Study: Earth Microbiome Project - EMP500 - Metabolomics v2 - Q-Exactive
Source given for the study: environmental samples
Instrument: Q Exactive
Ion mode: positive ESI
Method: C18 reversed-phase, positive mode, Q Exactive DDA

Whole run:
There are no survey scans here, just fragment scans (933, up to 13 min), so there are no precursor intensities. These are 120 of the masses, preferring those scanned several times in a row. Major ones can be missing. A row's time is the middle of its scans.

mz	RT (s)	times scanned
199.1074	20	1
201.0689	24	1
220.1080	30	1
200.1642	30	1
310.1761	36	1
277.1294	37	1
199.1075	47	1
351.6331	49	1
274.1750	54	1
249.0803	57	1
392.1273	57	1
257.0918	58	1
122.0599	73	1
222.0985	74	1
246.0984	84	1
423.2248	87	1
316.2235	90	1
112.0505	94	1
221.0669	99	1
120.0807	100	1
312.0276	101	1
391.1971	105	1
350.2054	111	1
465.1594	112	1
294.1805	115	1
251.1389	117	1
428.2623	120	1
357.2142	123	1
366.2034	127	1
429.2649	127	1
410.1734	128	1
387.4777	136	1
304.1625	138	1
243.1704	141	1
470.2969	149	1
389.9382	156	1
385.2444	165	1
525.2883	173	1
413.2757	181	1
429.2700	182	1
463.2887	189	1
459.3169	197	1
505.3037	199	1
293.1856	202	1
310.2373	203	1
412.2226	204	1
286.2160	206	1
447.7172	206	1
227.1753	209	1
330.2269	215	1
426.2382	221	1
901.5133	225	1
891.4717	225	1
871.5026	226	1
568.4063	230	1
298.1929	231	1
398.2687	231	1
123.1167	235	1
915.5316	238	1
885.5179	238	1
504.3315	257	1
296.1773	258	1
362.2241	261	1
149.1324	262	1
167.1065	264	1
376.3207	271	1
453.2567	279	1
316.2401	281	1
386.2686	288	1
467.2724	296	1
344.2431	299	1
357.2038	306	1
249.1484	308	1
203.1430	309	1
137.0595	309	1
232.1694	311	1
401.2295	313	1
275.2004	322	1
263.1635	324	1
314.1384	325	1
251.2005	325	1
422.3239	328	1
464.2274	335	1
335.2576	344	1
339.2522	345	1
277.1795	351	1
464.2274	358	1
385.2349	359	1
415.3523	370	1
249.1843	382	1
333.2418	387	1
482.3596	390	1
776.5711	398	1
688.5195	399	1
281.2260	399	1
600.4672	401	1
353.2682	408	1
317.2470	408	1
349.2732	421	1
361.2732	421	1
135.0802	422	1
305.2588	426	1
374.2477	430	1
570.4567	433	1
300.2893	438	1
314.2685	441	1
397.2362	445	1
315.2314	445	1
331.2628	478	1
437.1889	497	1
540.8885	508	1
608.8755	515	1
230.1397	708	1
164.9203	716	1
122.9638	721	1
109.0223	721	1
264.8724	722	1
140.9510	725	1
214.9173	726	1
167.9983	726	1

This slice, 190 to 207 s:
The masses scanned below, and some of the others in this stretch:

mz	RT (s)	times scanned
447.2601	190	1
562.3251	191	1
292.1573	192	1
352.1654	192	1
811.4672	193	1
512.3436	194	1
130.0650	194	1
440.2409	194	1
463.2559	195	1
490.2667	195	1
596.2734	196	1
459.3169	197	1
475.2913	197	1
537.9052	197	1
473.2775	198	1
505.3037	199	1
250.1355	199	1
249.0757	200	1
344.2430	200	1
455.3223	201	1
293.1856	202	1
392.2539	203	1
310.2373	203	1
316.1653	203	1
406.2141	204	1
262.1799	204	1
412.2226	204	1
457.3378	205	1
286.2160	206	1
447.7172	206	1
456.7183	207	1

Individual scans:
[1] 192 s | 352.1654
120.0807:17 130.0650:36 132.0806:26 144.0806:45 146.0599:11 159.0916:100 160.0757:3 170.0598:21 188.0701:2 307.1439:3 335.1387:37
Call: Trp-Phe, C20H21N3O3, [M+H]+, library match (level 2). SMILES NC(Cc1c[nH]c2ccccc12)C(=O)NC(Cc1ccccc1)C(=O)O Stereochemistry is not determined. Belongs to Carboxylic acids and derivatives.
Peak formulas, by exact mass:
  m/z 120.0807 C8H10N+ phenylalanine immonium
  m/z 130.0650 C9H8N+ indolylmethyl (quinolinium)
  m/z 132.0806 C9H10N+ (piece *Cc1c[nH]c2ccccc12)
  m/z 144.0806 C10H10N+
  m/z 146.0599 C9H8NO+
  m/z 159.0916 C10H11N2+ tryptophan immonium
  m/z 160.0757 C10H10NO+
  m/z 170.0598 C11H8NO+
  m/z 188.0701 C11H10NO2+
  m/z 307.1439 C19H19N2O2+ (loss of CH3NO)
  m/z 335.1387 C20H19N2O3+ (loss of NH3)

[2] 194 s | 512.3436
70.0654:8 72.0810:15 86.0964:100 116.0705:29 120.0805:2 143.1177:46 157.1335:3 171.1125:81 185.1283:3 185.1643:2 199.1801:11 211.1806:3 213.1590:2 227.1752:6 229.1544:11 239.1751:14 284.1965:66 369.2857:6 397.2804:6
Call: Ion C25H46N5O6+, likely [M+H]+ of C25H45N5O6; structure open. (p = 0.99).
Peak formulas, by exact mass:
  m/z 70.0654 C4H8N+
  m/z 72.0810 C4H10N+
  m/z 86.0964 C5H12N+
  m/z 116.0705 C5H10NO2+
  m/z 143.1177 C7H15N2O+
  m/z 171.1125 C8H15N2O2+
  m/z 199.1801 C11H23N2O+
  m/z 227.1752 C12H23N2O2+
  m/z 229.1544 C11H21N2O3+
  m/z 239.1751 C13H23N2O2+
  m/z 284.1965 C14H26N3O3+
  m/z 369.2857 C19H37N4O3+
  m/z 397.2804 C20H37N4O4+

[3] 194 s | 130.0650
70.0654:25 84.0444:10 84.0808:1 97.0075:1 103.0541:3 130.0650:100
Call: The ion is C9H8N+.

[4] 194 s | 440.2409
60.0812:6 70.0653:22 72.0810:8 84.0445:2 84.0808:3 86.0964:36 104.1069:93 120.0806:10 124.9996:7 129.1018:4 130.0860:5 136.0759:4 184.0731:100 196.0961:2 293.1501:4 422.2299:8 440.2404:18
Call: A weak lead: PC 11:0, C19H38NO8P, [M+H]+. (p = 0.92).
Peak formulas, by exact mass:
  m/z 60.0812 C3H10N+
  m/z 70.0653 C4H8N+
  m/z 72.0810 C4H10N+
  m/z 86.0964 C5H12N+
  m/z 104.1069 C5H14NO+
  m/z 120.0806 C8H10N+
  m/z 124.9996 C2H6O4P+
  m/z 130.0860 C6H12NO2+
  m/z 136.0759 C8H10NO+
  m/z 184.0731 C5H15NO4P+
  m/z 293.1501 C13H26O5P+
  m/z 422.2299 C19H37NO7P+ (loss of H2O)
  m/z 440.2404 C19H39NO8P+ precursor

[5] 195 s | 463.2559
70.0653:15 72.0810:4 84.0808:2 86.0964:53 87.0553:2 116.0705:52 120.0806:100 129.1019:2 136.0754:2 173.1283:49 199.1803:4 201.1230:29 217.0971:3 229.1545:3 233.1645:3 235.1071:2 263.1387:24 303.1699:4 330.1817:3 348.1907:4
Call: Ion C23H35N4O6+, likely [M+H]+ of C23H34N4O6; structure open. (p = 0.75).
Peak formulas, by exact mass:
  m/z 70.0653 C4H8N+
  m/z 72.0810 C4H10N+
  m/z 86.0964 C5H12N+
  m/z 116.0705 C5H10NO2+
  m/z 120.0806 C8H10N+
  m/z 173.1283 C8H17N2O2+
  m/z 201.1230 C9H17N2O3+
  m/z 263.1387 C14H19N2O3+
  m/z 303.1699 C17H23N2O3+
  m/z 348.1907 C18H26N3O4+

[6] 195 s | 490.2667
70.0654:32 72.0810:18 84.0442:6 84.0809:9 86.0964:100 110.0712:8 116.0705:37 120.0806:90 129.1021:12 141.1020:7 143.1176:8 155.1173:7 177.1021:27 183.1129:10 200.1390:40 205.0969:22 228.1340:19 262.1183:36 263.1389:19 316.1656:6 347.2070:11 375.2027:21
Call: By mass alone: 155.1173 C8H15N2O+, 143.1176 C7H15N2O+, 141.1020 C7H13N2O+, 129.1021 C6H13N2O+, 120.0806 C8H10N+, 116.0705 C5H10NO2+, 110.0712 C5H8N3+, 86.0964 C5H12N+, 84.0809 C5H10N+, 84.0442 C4H6NO+, 72.0810 C4H10N+, 70.0654 C4H8N+. Commonly read as 120.0806 (phenylalanine immonium), 86.0964 (leucine or isoleucine immonium), 70.0654 (proline immonium), though other structures fit.

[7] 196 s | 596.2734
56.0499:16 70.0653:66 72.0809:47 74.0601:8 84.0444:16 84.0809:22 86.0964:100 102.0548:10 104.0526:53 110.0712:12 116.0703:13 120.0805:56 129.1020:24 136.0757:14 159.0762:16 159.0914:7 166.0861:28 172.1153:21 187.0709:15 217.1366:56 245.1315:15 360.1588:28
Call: Ion C27H42N5O8S+, likely [M+H]+ of C27H41N5O8S; structure open. (p = 0.88). Class: Carboxylic acids and derivatives. A better scan would help confirm this.
Peak formulas, by exact mass:
  m/z 56.0499 C3H6N+
  m/z 70.0653 C4H8N+
  m/z 72.0809 C4H10N+
  m/z 74.0601 C3H8NO+
  m/z 84.0444 C4H6NO+
  m/z 84.0809 C5H10N+
  m/z 86.0964 C5H12N+
  m/z 102.0548 C4H8NO2+
  m/z 104.0526 C4H10NS+
  m/z 110.0712 C5H8N3+
  m/z 116.0703 C5H10NO2+
  m/z 120.0805 C8H10N+
  m/z 129.1020 C6H13N2O+
  m/z 136.0757 C8H10NO+
  m/z 159.0762 C6H11N2O3+
  m/z 159.0914 C10H11N2+
  m/z 166.0861 C9H12NO2+
  m/z 172.1153 C9H18NS+
  m/z 187.0709 C7H11N2O4+
  m/z 217.1366 C10H21N2OS+
  m/z 360.1588 C15H26N3O5S+
Structure candidates for C27H41N5O8S [M+H]+, most likely first:
  0.15 CSCCC(N)C(=O)NC(CC(C)C)C(=O)NC(CC(=O)O)C(=O)NC(C)C(=O)NC(Cc1ccccc1)C(=O)O (in silico)
  0.85 not listed

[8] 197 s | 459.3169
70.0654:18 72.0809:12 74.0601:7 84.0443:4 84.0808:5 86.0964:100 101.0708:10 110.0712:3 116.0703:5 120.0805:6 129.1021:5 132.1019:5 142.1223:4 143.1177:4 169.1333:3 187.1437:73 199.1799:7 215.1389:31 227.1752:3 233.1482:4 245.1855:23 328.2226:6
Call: Ion C22H43N4O6+, likely [M+H]+ of C22H42N4O6; structure open. (p = 0.97).
Peak formulas, by exact mass:
  m/z 70.0654 C4H8N+
  m/z 72.0809 C4H10N+
  m/z 74.0601 C3H8NO+
  m/z 84.0443 C4H6NO+
  m/z 84.0808 C5H10N+
  m/z 86.0964 C5H12N+
  m/z 101.0708 C4H9N2O+
  m/z 116.0703 C5H10NO2+
  m/z 120.0805 C8H10N+
  m/z 129.1021 C6H13N2O+
  m/z 132.1019 C6H14NO2+
  m/z 143.1177 C7H15N2O+
  m/z 187.1437 C9H19N2O2+
  m/z 199.1799 C11H23N2O+
  m/z 215.1389 C10H19N2O3+
  m/z 245.1855 C12H25N2O3+
  m/z 328.2226 C16H30N3O4+

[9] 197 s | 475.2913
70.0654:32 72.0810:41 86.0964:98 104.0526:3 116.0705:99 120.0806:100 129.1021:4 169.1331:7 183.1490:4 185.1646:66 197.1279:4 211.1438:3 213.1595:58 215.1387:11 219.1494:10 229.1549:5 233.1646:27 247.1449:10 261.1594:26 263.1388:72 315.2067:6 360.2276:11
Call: Ion C25H39N4O5+, likely [M+H]+ of C25H38N4O5; structure open. (p = 0.98).
Peak formulas, by exact mass:
  m/z 70.0654 C4H8N+
  m/z 72.0810 C4H10N+
  m/z 86.0964 C5H12N+
  m/z 116.0705 C5H10NO2+
  m/z 120.0806 C8H10N+
  m/z 129.1021 C6H13N2O+
  m/z 169.1331 C9H17N2O+
  m/z 185.1646 C10H21N2O+
  m/z 213.1595 C11H21N2O2+
  m/z 215.1387 C10H19N2O3+
  m/z 219.1494 C13H19N2O+
  m/z 229.1549 C11H21N2O3+
  m/z 233.1646 C14H21N2O+
  m/z 247.1449 C14H19N2O2+
  m/z 261.1594 C15H21N2O2+
  m/z 263.1388 C14H19N2O3+
  m/z 315.2067 C19H27N2O2+
  m/z 360.2276 C20H30N3O3+

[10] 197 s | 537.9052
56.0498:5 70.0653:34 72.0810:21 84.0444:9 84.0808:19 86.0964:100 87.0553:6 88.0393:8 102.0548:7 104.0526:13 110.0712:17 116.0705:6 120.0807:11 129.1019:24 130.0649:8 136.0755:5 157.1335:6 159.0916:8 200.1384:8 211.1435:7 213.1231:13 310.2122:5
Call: By mass alone: 159.0916 C10H11N2+, 157.1335 C8H17N2O+, 136.0755 C8H10NO+, 130.0649 C9H8N+, 129.1019 C6H13N2O+, 120.0807 C8H10N+, 116.0705 C5H10NO2+, 110.0712 C5H8N3+, 102.0548 C4H8NO2+, 88.0393 C3H6NO2+, 87.0553 C3H7N2O+, 86.0964 C5H12N+, 84.0808 C5H10N+, 84.0444 C4H6NO+, 72.0810 C4H10N+, 70.0653 C4H8N+, 56.0498 C3H6N+. Commonly read as 110.0712 (histidine immonium), 86.0964 (leucine or isoleucine immonium), 84.0808 (lysine or pipecolate immonium), though other structures fit.

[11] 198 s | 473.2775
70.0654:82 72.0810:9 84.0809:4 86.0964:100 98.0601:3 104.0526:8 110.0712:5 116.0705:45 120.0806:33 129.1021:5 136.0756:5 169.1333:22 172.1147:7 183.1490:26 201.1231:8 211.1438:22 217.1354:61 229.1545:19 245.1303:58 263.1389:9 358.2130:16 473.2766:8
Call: Ion C25H37N4O5+, likely [M+H]+ of C25H36N4O5; structure open. A better scan would help confirm this. (p = 0.76).
Peak formulas, by exact mass:
  m/z 70.0654 C4H8N+
  m/z 72.0810 C4H10N+
  m/z 86.0964 C5H12N+
  m/z 110.0712 C5H8N3+
  m/z 116.0705 C5H10NO2+
  m/z 120.0806 C8H10N+
  m/z 129.1021 C6H13N2O+
  m/z 136.0756 C8H10NO+
  m/z 169.1333 C9H17N2O+
  m/z 183.1490 C10H19N2O+
  m/z 201.1231 C9H17N2O3+
  m/z 211.1438 C11H19N2O2+
  m/z 229.1545 C11H21N2O3+
  m/z 263.1389 C14H19N2O3+
  m/z 358.2130 C20H28N3O3+
  m/z 473.2766 C25H37N4O5+ precursor
Structure candidates for C25H36N4O5 [M+H]+, most likely first:
  0.12 CCC(C)C(NC(=O)C1CCCN1C(=O)C(Cc1ccccc1)NC(=O)C1CCCN1)C(=O)O (in silico)
  0.04 CC(C)CC(NC(=O)C1CCCN1C(=O)C(Cc1ccccc1)NC(=O)C1CCCN1)C(=O)O (in silico)
  0.84 not listed

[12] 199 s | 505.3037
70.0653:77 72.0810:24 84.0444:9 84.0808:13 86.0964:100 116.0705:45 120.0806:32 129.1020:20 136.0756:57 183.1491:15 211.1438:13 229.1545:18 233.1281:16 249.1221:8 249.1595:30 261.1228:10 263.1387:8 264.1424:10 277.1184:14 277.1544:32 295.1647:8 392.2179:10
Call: Tentatively CCC(C)C(NC(=O)C1CCCN1C(=O)C(NC(=O)C(N)Cc1ccc(O)cc1)C(C)CC)C(=O)O or a related isomer (C26H40N4O6, [M+H]+). (p = 0.52).
Peak formulas, by exact mass:
  m/z 70.0653 C4H8N+
  m/z 72.0810 C4H10N+
  m/z 84.0444 C4H6NO+
  m/z 84.0808 C5H10N+
  m/z 86.0964 C5H12N+
  m/z 116.0705 C5H10NO2+
  m/z 120.0806 C8H10N+
  m/z 129.1020 C6H13N2O+
  m/z 136.0756 C8H10NO+
  m/z 183.1491 C10H19N2O+
  m/z 211.1438 C11H19N2O2+
  m/z 229.1545 C11H21N2O3+
  m/z 233.1281 C13H17N2O2+
  m/z 249.1595 C14H21N2O2+
  m/z 261.1228 C14H17N2O3+
  m/z 263.1387 C14H19N2O3+
  m/z 277.1184 C14H17N2O4+
  m/z 277.1544 C15H21N2O3+
  m/z 295.1647 C15H23N2O4+
  m/z 392.2179 C20H30N3O5+

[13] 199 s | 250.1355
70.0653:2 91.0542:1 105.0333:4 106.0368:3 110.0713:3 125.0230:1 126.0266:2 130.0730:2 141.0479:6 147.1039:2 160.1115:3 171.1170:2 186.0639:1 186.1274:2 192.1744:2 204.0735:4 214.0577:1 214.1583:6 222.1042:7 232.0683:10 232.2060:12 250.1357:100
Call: Losses from the precursor: C2H4 to 222.1042, HCl to 214.1583. By mass alone: 171.1170 C13H15+, 160.1115 C11H14N+, 110.0713 C5H8N3+, 91.0542 C7H7+, 70.0653 C4H8N+. Commonly read as 110.0713 (histidine immonium), though other structures fit.

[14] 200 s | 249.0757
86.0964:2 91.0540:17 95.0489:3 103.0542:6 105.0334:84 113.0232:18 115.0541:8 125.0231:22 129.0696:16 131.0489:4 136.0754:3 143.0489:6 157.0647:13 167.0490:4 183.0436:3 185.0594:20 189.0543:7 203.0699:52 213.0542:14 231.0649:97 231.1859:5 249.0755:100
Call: Ion C13H13O5+, likely [M+H]+ of C13H12O5; structure open. (p = 0.94).
Peak formulas, by exact mass:
  m/z 91.0540 C7H7+
  m/z 103.0542 C8H7+
  m/z 105.0334 C7H5O+
  m/z 113.0232 C5H5O3+
  m/z 115.0541 C9H7+
  m/z 125.0231 C6H5O3+
  m/z 129.0696 C10H9+
  m/z 131.0489 C9H7O+
  m/z 143.0489 C10H7O+
  m/z 157.0647 C11H9O+ (loss of C2H4O4)
  m/z 167.0490 C12H7O+
  m/z 185.0594 C12H9O2+ (loss of CH2O2 + H2O)
  m/z 189.0543 C11H9O3+ (loss of C2H4O2)
  m/z 203.0699 C12H11O3+ (loss of CH2O2)
  m/z 213.0542 C13H9O3+ (loss of 2 H2O)
  m/z 231.0649 C13H11O4+ (loss of H2O)
  m/z 249.0755 C13H13O5+ precursor
Structure candidates for C13H12O5 [M+H]+, most likely first:
  0.45 O=c1cc(CO)oc(C(O)c2ccccc2)c1O
  0.04 O=c1cc(C(O)C(O)c2ccccc2)occ1O (in silico)
  0.51 not listed

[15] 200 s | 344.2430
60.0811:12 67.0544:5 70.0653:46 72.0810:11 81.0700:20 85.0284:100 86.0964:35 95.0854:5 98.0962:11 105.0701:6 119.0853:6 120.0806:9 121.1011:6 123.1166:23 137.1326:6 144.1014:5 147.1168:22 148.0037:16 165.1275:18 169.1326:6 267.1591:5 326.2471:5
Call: acylcarnitine; CAR 11:1;O; C18H33NO5; [M+H]+.
Peak formulas, by exact mass:
  m/z 60.0811 C3H10N+
  m/z 67.0544 C5H7+
  m/z 70.0653 C4H8N+
  m/z 72.0810 C4H10N+
  m/z 81.0700 C6H9+
  m/z 85.0284 C4H5O2+
  m/z 86.0964 C5H12N+
  m/z 95.0854 C7H11+
  m/z 98.0962 C6H12N+
  m/z 105.0701 C8H9+
  m/z 119.0853 C9H11+
  m/z 120.0806 C8H10N+
  m/z 121.1011 C9H13+
  m/z 123.1166 C9H15+
  m/z 137.1326 C10H17+
  m/z 144.1014 C7H14NO2+
  m/z 147.1168 C11H15+
  m/z 165.1275 C11H17O+
  m/z 267.1591 C15H23O4+

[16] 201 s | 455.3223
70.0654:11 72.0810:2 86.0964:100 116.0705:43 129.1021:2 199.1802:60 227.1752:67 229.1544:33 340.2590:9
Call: Ion C23H43N4O5+, likely [M+H]+ of C23H42N4O5; structure open. (p = 1.00). Class: Polypeptides.
Peak formulas, by exact mass:
  m/z 70.0654 C4H8N+
  m/z 86.0964 C5H12N+
  m/z 116.0705 C5H10NO2+
  m/z 199.1802 C11H23N2O+
  m/z 227.1752 C12H23N2O2+
  m/z 229.1544 C11H21N2O3+
  m/z 340.2590 C18H34N3O3+

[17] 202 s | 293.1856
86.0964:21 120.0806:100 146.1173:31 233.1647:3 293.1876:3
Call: Ion C16H25N2O3+, likely [M+H]+ of C16H24N2O3; structure open. (p = 1.00). Class: Carboxylic acids and derivatives.
Peak formulas, by exact mass:
  m/z 86.0964 C5H12N+
  m/z 120.0806 C8H10N+
  m/z 146.1173 C7H16NO2+
  m/z 293.1876 C16H25N2O3+ precursor
Structure candidates for C16H24N2O3 [M+H]+, most likely first:
  0.46 COC(=O)C(CC(C)C)NC(=O)C(N)Cc1ccccc1
  0.07 COC(=O)C(Cc1ccccc1)NC(=O)C(N)CC(C)C
  0.03 CCC(C)C(NC(=O)C(N)Cc1ccccc1)C(=O)OC (in silico)
  0.44 not listed

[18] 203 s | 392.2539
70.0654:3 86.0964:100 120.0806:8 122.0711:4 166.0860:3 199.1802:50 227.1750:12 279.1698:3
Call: Tentatively Leu-Leu-Phe, CC(C)CC(N)C(=O)NC(CC(C)C)C(=O)NC(Cc1ccccc1)C(=O)O or a related isomer (C21H33N3O4, [M+H]+). (p = 0.52). Class: Polypeptides.
Peak formulas, by exact mass:
  m/z 86.0964 C5H12N+
  m/z 120.0806 C8H10N+
  m/z 199.1802 C11H23N2O+
  m/z 227.1750 C12H23N2O2+
Structure candidates for C21H33N3O4 [M+H]+, most likely first:
  0.21 Leu-Leu-Phe, CC(C)CC(N)C(=O)NC(CC(C)C)C(=O)NC(Cc1ccccc1)C(=O)O
  0.05 Ile-Leu-Phe, CCC(C)C(N)C(=O)NC(CC(C)C)C(=O)NC(Cc1ccccc1)C(=O)O
  0.05 Leu-Ile-Phe, CCC(C)C(NC(=O)C(N)CC(C)C)C(=O)NC(Cc1ccccc1)C(=O)O
  0.04 Ile-Ile-Phe, CCC(C)C(N)C(=O)NC(C(=O)NC(Cc1ccccc1)C(=O)O)C(C)CC
  0.65 not listed

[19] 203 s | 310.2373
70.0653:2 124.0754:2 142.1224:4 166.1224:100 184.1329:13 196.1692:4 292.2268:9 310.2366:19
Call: The ion is C18H32NO3+. (p = 1.00).
Peak formulas, by exact mass:
  m/z 142.1224 C8H16NO+
  m/z 166.1224 C10H16NO+
  m/z 184.1329 C10H18NO2+
  m/z 292.2268 C18H30NO2+ (loss of H2O)
  m/z 310.2366 C18H32NO3+ precursor

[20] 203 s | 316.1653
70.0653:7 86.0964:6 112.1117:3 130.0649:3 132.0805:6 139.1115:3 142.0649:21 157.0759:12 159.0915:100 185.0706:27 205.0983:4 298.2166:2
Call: Ion formula probably C17H22N3O3+. (p = 0.72).
Peak formulas, by exact mass:
  m/z 70.0653 C4H8N+
  m/z 86.0964 C5H12N+
  m/z 132.0805 C9H10N+
  m/z 142.0649 C10H8N+
  m/z 157.0759 C10H9N2+
  m/z 159.0915 C10H11N2+
  m/z 185.0706 C11H9N2O+

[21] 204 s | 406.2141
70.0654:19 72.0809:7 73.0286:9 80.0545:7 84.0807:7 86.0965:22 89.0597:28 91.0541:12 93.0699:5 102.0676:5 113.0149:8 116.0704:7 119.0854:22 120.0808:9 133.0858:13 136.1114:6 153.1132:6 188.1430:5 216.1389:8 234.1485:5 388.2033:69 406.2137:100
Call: Ion C23H33ClNO3+, likely [M+H]+ of C23H32ClNO3; structure open. A better scan would help confirm this. (p = 0.81).
Peak formulas, by exact mass:
  m/z 70.0654 C4H8N+
  m/z 72.0809 C4H10N+
  m/z 73.0286 C3H5O2+
  m/z 84.0807 C5H10N+
  m/z 86.0965 C5H12N+
  m/z 91.0541 C7H7+
  m/z 93.0699 C7H9+
  m/z 113.0149 C6H6Cl+
  m/z 116.0704 C5H10NO2+
  m/z 119.0854 C9H11+
  m/z 120.0808 C8H10N+
  m/z 136.1114 C9H14N+
  m/z 188.1430 C13H18N+
  m/z 216.1389 C14H18NO+
  m/z 234.1485 C14H20NO2+
  m/z 388.2033 C23H31ClNO2+ (loss of H2O)
  m/z 406.2137 C23H33ClNO3+ precursor
Structure candidates for C23H32ClNO3 [M+H]+, most likely first:
  0.15 halichlorine, CC1C=CC(O)C=C(Cl)CCOC(=O)C2=CCC3CCCC4(CCCC14)N3C2
  0.85 not listed

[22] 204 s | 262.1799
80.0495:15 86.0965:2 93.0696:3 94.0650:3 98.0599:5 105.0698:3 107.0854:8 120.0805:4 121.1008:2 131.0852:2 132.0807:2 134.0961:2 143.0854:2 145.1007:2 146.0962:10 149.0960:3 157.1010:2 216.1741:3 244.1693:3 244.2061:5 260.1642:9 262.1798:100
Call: The ion is C16H24NO2+. (p = 0.99).
Peak formulas, by exact mass:
  m/z 80.0495 C5H6N+
  m/z 86.0965 C5H12N+
  m/z 93.0696 C7H9+
  m/z 94.0650 C6H8N+
  m/z 98.0599 C5H8NO+
  m/z 105.0698 C8H9+
  m/z 107.0854 C8H11+
  m/z 120.0805 C8H10N+
  m/z 121.1008 C9H13+
  m/z 131.0852 C10H11+
  m/z 132.0807 C9H10N+
  m/z 134.0961 C9H12N+
  m/z 143.0854 C11H11+
  m/z 145.1007 C11H13+
  m/z 146.0962 C10H12N+
  m/z 149.0960 C10H13O+
  m/z 157.1010 C12H13+
  m/z 216.1741 C15H22N+ (loss of CH2O2)
  m/z 244.1693 C16H22NO+ (loss of H2O)
  m/z 262.1798 C16H24NO2+ precursor

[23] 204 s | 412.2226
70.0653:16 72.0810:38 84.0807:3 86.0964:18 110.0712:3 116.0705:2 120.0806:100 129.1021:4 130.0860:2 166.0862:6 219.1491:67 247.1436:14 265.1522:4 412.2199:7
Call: Ion C23H30N3O4+, likely [M+H]+ of C23H29N3O4; structure open. (p = 0.98).
Peak formulas, by exact mass:
  m/z 70.0653 C4H8N+
  m/z 72.0810 C4H10N+
  m/z 86.0964 C5H12N+
  m/z 120.0806 C8H10N+
  m/z 166.0862 C9H12NO2+
  m/z 219.1491 C13H19N2O+
  m/z 247.1436 C14H19N2O2+
  m/z 412.2199 C23H30N3O4+ precursor

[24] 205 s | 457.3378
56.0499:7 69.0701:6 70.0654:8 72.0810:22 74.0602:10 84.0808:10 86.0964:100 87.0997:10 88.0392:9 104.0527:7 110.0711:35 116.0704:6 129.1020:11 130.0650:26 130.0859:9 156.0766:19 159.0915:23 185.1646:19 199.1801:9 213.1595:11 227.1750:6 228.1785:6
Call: Ion formula probably C23H45N4O5+. (p = 0.64).
Peak formulas, by exact mass:
  m/z 56.0499 C3H6N+
  m/z 69.0701 C5H9+
  m/z 70.0654 C4H8N+
  m/z 72.0810 C4H10N+
  m/z 74.0602 C3H8NO+
  m/z 84.0808 C5H10N+
  m/z 86.0964 C5H12N+
  m/z 88.0392 C3H6NO2+
  m/z 110.0711 C5H8N3+
  m/z 116.0704 C5H10NO2+
  m/z 129.1020 C6H13N2O+
  m/z 130.0650 C9H8N+
  m/z 130.0859 C6H12NO2+
  m/z 156.0766 C6H10N3O2+
  m/z 159.0915 C10H11N2+
  m/z 185.1646 C10H21N2O+
  m/z 199.1801 C11H23N2O+
  m/z 213.1595 C11H21N2O2+
  m/z 227.1750 C12H23N2O2+

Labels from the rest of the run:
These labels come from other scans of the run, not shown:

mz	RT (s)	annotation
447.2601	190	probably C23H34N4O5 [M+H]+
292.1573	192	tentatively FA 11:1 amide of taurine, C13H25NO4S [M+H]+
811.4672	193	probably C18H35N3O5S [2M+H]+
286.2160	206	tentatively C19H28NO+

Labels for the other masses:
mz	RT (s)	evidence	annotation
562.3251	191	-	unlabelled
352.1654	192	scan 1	putatively Trp-Phe, C20H21N3O3 [M+H]+
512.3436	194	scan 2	probably C25H45N5O6 [M+H]+
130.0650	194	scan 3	probably C9H8N+
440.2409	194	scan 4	tentatively PC 11:0, C19H38NO8P [M+H]+
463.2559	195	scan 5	probably C23H34N4O6 [M+H]+
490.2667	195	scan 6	unlabelled
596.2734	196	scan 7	probably C27H41N5O8S [M+H]+
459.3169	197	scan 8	probably C22H42N4O6 [M+H]+
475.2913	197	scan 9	probably C25H38N4O5 [M+H]+
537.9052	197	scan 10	unlabelled
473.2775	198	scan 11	probably C25H36N4O5 [M+H]+
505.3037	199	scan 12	tentatively CCC(C)C(NC(=O)C1CCCN1C(=O)C(NC(=O)C(N)Cc1ccc(O)cc1)C(C)CC)C(=O)O or an isomer, C26H40N4O6 [M+H]+
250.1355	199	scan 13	unlabelled
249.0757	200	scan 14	probably C13H12O5 [M+H]+
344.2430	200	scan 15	CAR 11:1;O, C18H33NO5 [M+H]+
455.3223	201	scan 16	probably C23H42N4O5 [M+H]+
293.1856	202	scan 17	probably C16H24N2O3 [M+H]+
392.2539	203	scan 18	tentatively Leu-Leu-Phe or an isomer, C21H33N3O4 [M+H]+
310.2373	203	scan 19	C18H32NO3+
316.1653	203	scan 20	tentatively C17H22N3O3+
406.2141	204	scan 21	probably C23H32ClNO3 [M+H]+
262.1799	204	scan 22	C16H24NO2+
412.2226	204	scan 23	probably C23H29N3O4 [M+H]+
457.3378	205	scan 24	tentatively C23H45N4O5+
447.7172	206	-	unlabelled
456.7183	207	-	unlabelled